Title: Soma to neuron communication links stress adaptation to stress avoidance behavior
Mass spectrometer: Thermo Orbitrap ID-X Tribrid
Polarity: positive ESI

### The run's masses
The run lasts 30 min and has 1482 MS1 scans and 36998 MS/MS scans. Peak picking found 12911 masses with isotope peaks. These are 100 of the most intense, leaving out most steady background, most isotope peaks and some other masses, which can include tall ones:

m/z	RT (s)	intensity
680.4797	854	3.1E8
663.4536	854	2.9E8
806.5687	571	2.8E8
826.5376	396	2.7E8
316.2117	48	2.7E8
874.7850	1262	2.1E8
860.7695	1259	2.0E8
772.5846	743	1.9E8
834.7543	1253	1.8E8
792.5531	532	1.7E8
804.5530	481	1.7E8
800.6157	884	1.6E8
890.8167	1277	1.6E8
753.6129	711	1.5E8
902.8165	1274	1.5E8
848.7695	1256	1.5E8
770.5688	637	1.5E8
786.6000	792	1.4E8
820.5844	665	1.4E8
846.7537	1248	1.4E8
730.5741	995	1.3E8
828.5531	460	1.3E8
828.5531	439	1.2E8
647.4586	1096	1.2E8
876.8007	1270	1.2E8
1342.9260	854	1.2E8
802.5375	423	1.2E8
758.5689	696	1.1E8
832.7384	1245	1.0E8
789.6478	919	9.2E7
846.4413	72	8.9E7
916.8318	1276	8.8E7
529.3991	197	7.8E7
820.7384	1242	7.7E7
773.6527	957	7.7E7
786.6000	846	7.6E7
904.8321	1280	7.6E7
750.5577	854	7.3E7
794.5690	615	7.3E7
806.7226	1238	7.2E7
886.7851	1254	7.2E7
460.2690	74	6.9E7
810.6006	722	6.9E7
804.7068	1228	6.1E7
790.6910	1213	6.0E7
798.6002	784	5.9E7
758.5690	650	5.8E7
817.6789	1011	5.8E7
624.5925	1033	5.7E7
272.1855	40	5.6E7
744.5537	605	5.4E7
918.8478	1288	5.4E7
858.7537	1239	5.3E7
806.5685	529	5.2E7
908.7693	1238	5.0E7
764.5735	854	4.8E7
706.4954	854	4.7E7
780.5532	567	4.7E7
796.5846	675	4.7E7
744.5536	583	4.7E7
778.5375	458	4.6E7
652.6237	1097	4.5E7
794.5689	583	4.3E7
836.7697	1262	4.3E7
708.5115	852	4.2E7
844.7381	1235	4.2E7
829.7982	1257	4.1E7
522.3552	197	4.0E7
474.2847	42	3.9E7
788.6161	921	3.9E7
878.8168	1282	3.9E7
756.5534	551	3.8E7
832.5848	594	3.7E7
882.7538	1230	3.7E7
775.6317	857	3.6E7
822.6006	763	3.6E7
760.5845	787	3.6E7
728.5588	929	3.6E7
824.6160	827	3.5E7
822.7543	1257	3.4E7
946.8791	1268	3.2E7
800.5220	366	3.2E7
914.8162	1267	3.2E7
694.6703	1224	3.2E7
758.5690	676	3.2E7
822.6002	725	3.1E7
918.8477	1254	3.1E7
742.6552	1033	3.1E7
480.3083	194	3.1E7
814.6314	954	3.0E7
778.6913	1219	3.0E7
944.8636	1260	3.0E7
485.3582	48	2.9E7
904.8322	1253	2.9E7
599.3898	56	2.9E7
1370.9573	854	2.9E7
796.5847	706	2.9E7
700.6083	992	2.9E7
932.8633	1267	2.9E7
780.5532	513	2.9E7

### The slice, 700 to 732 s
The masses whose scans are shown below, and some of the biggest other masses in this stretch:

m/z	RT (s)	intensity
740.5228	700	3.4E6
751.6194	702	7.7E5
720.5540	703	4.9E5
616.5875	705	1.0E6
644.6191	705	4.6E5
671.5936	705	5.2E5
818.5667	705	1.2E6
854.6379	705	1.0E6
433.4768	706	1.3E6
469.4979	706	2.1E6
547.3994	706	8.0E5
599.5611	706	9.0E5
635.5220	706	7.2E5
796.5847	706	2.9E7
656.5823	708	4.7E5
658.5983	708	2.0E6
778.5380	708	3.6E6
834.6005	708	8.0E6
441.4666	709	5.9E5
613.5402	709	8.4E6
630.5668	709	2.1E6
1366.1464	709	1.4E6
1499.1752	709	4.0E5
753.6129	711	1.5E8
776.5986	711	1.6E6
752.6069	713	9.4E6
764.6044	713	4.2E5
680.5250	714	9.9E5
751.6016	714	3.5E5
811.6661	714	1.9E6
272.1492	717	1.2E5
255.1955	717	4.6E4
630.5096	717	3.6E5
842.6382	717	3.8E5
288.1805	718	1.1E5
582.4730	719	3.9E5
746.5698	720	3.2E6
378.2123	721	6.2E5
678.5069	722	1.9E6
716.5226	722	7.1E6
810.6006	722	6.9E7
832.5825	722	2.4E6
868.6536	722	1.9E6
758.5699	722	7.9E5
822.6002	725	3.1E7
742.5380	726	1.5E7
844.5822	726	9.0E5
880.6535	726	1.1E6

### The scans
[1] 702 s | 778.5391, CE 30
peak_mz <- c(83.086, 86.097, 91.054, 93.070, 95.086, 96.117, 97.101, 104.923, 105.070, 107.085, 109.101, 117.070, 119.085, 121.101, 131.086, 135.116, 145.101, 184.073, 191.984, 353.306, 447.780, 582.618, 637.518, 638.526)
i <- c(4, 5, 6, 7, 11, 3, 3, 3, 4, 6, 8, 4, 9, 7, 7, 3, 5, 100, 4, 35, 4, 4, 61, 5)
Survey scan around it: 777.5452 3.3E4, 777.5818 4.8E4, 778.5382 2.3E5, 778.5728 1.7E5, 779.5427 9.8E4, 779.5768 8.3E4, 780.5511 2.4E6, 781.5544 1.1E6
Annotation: Fragment formulas: 637.518 C42H69O4+, 184.073 C5H15NO4P+, 95.086 C7H11+. Ion formula C44H77NO8P+; adduct and structure open.

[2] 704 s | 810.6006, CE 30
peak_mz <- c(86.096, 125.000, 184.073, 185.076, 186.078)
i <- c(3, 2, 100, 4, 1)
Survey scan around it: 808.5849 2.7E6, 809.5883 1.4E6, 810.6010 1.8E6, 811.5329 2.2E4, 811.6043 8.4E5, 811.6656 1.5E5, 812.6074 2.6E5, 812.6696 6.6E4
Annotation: Lipid: PC 38:4 (C46H84NO8P, [M+H]+).

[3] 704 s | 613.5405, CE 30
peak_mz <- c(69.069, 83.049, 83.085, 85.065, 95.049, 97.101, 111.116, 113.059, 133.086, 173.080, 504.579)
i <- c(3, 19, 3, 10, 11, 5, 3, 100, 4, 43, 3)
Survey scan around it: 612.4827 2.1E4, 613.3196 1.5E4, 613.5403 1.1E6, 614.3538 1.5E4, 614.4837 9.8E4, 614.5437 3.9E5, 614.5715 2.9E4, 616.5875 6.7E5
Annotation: Peaks explained: 173.080 C8H13O4+, 113.059 C6H9O2+, 83.049 C5H7O+. Likely formula C37H72O6 ([M+H]+, ion C37H73O6+).
Ranked candidates for C37H72O6 [M+H]+:
CC(=O)OC1CC(O)C(OC(C)CCCCCCCCCCCCCCCCCCCCCCCCCC(C)O)OC1C (in silico) (0.10)
not listed (0.90)

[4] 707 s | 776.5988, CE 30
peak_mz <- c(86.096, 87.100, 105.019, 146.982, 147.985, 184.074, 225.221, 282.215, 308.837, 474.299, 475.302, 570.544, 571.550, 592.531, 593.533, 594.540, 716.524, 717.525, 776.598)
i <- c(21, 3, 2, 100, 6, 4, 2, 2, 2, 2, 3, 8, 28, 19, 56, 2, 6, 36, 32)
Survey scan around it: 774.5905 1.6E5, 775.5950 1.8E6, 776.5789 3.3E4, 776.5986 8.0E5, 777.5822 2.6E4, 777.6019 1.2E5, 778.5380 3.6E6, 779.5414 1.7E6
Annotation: Neutral losses: C3H9N to 717.525. Low-mass fragments fit 86.096 C5H12N+.

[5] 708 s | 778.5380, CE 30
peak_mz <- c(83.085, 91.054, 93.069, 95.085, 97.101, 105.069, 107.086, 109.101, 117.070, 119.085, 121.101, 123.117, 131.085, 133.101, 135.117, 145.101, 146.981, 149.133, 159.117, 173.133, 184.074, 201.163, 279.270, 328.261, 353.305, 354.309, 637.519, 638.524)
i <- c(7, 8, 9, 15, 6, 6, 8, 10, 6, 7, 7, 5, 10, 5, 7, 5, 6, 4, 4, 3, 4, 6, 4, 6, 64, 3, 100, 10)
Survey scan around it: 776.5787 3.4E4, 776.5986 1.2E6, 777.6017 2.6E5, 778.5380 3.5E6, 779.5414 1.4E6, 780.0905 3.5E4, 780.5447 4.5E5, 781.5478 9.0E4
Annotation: Fragments: 637.519 C42H69O4+, 353.305 C22H41O3+. Ion formula C44H77NO8P+; adduct and structure open.

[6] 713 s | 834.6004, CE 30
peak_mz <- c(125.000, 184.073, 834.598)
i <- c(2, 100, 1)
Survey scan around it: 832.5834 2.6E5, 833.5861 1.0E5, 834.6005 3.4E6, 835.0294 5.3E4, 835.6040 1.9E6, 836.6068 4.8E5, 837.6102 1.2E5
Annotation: Likely formula C48H84NO8P ([M+H]+, ion C48H85NO8P+). Likely class: Glycerophospholipids.

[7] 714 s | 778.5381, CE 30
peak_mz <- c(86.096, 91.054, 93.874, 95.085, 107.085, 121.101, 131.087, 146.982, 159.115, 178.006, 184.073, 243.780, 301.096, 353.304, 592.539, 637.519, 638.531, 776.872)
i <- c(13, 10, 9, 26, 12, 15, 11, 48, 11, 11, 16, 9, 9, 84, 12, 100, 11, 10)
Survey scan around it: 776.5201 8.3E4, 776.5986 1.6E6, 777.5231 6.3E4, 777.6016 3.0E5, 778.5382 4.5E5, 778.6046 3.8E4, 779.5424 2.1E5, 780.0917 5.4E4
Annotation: Peaks explained: 637.519 C42H69O4+, 353.304 C22H41O3+, 184.073 C5H15NO4P+, 95.085 C7H11+. Ion formula C44H77NO8P+; adduct and structure open.

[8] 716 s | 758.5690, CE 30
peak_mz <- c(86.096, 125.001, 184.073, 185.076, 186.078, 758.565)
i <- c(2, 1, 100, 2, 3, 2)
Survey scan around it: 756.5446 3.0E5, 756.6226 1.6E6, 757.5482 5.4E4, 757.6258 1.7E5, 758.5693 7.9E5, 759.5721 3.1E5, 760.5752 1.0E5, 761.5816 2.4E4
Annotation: Lipid: PC 34:2 (C42H80NO8P, [M+H]+). Sum composition; the individual chains are not resolved.

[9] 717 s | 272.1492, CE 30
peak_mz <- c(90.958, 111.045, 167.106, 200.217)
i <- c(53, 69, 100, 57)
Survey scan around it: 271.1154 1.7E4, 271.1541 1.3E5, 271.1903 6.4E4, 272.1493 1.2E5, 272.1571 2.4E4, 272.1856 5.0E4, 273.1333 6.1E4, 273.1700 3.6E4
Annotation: Fragment formulas: 167.106 C10H15O2+, 111.045 C6H7O2+. Ion formula C13H22NO5+; adduct and structure open.

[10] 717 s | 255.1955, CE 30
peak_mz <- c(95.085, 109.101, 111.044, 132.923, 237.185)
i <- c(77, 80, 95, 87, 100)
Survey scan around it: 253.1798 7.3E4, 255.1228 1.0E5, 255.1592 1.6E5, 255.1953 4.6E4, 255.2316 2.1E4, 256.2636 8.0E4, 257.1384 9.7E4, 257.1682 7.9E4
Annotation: Fragments: 237.185 C15H25O2+, 111.044 C6H7O2+, 109.101 C8H13+. Ion formula C15H27O3+; adduct and structure open.

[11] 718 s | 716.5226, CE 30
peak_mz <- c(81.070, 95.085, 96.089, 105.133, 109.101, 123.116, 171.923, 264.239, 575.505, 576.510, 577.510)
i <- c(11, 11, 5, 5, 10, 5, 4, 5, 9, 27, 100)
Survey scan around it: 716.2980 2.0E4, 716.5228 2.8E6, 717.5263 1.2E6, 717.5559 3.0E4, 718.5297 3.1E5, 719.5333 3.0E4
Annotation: Assigned product ions: 576.510 C33H71NO4P+, 95.085 C7H11+, 81.070 C6H9+. Likely formula C39H74NO8P ([M+H]+, ion C39H75NO8P+). Likely class: Glycerophospholipids.

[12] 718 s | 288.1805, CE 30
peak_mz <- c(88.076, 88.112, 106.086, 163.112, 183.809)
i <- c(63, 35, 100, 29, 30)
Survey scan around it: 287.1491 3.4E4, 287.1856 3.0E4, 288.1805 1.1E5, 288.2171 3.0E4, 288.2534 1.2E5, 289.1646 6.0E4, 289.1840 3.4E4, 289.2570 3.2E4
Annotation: Peaks explained: 163.112 C11H15O+, 106.086 C4H12NO2+, 88.112 C5H14N+, 88.076 C4H10NO+. Ion formula C14H26NO5+; adduct and structure open.

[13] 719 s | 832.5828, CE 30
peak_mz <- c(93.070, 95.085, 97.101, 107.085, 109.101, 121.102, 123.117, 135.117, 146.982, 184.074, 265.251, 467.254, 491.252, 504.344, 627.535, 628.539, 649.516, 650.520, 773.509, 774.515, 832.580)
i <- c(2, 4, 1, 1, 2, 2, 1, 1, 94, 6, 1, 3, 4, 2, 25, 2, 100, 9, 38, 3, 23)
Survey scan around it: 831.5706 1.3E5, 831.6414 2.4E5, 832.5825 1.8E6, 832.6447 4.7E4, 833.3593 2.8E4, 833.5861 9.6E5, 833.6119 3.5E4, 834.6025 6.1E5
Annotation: Fragment formulas: 773.509 C43H75NaO8P+, 491.252 C25H41NaO6P+, 146.982 C2H5NaO4P+. Likely formula C46H84NO8P ([M+Na]+, ion C46H84NNaO8P+). Likely class: Glycerophospholipids.

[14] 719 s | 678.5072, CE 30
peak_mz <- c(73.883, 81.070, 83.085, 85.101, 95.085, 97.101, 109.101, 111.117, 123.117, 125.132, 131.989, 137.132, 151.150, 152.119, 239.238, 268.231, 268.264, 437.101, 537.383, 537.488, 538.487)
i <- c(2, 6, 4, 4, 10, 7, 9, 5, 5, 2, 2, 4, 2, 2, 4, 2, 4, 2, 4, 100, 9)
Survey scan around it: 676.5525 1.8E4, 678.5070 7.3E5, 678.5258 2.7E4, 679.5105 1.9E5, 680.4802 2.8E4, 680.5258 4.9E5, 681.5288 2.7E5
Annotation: Level 3: PE 31:0 | C36H72NO8P | [M+H]+. Only the total of carbons and double bonds is known.

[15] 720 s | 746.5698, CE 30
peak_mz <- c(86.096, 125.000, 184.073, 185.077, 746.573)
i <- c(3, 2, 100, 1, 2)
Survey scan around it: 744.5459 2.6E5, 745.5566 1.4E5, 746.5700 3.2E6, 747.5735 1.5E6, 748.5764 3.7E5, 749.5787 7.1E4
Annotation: Likely formula C41H80NO8P ([M+H]+, ion C41H81NO8P+).

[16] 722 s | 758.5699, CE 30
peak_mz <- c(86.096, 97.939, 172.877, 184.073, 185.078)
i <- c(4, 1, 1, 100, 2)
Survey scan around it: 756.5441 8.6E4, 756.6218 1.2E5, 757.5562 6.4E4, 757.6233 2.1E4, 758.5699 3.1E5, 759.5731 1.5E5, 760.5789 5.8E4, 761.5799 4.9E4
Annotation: phosphatidylcholine; PC 34:2; C42H80NO8P; [M+H]+.

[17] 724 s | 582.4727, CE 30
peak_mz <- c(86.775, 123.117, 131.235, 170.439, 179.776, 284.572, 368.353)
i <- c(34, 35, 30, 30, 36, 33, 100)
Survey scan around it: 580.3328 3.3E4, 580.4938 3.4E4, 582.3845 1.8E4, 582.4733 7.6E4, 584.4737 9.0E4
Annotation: Ion formula probably C34H64NO6+. Some main peaks are unassigned, so the spectrum may be mixed.

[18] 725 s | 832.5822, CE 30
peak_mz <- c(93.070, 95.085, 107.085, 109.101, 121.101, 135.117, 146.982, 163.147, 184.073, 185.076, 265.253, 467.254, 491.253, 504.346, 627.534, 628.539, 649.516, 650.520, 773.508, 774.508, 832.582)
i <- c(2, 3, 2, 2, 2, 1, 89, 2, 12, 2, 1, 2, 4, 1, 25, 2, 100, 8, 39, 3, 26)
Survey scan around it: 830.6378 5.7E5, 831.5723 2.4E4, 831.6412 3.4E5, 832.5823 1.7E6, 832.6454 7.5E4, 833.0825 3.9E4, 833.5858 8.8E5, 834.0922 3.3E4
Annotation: Assigned ions: 773.508 C43H75NaO8P+, 627.534 C41H71O4+, 491.253 C25H41NaO6P+, 146.982 C2H5NaO4P+. Likely formula C46H84NO8P ([M+Na]+, ion C46H84NNaO8P+).

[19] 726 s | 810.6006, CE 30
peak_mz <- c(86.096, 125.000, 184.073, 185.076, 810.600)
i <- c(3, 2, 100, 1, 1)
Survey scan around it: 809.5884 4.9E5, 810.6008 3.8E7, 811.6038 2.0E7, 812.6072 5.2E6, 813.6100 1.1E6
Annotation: Likely formula C46H84NO8P ([M+H]+, ion C46H85NO8P+).

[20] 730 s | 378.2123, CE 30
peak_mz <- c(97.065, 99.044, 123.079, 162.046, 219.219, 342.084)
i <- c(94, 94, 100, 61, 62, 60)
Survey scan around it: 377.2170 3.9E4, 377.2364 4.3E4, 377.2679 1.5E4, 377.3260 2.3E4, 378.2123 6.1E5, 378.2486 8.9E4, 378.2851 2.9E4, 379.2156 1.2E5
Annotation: Ion formula probably C17H32NO8+. This scan alone may not settle the call.

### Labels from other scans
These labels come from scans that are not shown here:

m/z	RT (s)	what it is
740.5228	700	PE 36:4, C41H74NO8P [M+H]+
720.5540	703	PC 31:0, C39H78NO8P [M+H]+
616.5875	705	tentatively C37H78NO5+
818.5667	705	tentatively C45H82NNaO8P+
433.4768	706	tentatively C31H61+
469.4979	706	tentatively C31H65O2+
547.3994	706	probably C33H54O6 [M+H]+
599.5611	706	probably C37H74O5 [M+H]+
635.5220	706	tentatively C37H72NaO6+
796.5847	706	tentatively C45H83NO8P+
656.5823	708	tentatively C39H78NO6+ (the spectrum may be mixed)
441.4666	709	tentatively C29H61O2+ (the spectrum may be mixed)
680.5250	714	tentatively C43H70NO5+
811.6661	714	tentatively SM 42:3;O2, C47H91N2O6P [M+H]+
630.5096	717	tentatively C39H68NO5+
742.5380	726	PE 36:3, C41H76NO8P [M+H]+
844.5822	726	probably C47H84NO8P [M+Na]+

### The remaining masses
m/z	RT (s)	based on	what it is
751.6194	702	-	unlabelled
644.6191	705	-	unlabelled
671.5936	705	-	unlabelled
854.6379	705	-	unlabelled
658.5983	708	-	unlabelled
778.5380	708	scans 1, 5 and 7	C44H77NO8P+
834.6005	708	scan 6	probably C48H84NO8P [M+H]+
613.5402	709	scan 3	probably C37H72O6 [M+H]+
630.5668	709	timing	probably [M+NH4]+ of the molecule that gives 613.5402 (C37H72O6)
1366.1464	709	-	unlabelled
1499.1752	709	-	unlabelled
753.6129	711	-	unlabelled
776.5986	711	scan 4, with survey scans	probably an isotope peak of 775.5949
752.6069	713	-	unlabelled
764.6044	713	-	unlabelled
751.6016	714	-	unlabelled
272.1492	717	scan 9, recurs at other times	C13H22NO5+ (perhaps background, or a peak's tail)
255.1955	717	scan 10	C15H27O3+
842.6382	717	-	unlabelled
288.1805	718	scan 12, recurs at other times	C14H26NO5+ (perhaps background, or a peak's tail)
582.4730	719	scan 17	tentatively C34H64NO6+ (the spectrum may be mixed)
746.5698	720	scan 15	probably C41H80NO8P [M+H]+
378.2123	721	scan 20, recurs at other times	tentatively C17H32NO8+ (perhaps background, or a peak's tail)
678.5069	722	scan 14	PE 31:0, C36H72NO8P [M+H]+
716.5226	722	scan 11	probably C39H74NO8P [M+H]+
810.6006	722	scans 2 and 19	PC 38:4, C46H84NO8P [M+H]+
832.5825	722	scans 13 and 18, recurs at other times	probably C46H84NO8P [M+Na]+ (perhaps background, or a peak's tail)
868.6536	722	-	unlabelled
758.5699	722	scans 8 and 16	PC 34:2, C42H80NO8P [M+H]+
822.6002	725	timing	probably [M+H]+ of the molecule that gives 844.5822 (C47H84NO8P)
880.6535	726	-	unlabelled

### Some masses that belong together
- At 709 s, 2 masses probably come from one molecule, C37H72O6: 613.5402 [M+H]+ and 630.5668 [M+NH4]+.
- At 726 s, 2 masses probably come from one molecule, C47H84NO8P: 844.5822 [M+Na]+ and 822.6002 [M+H]+.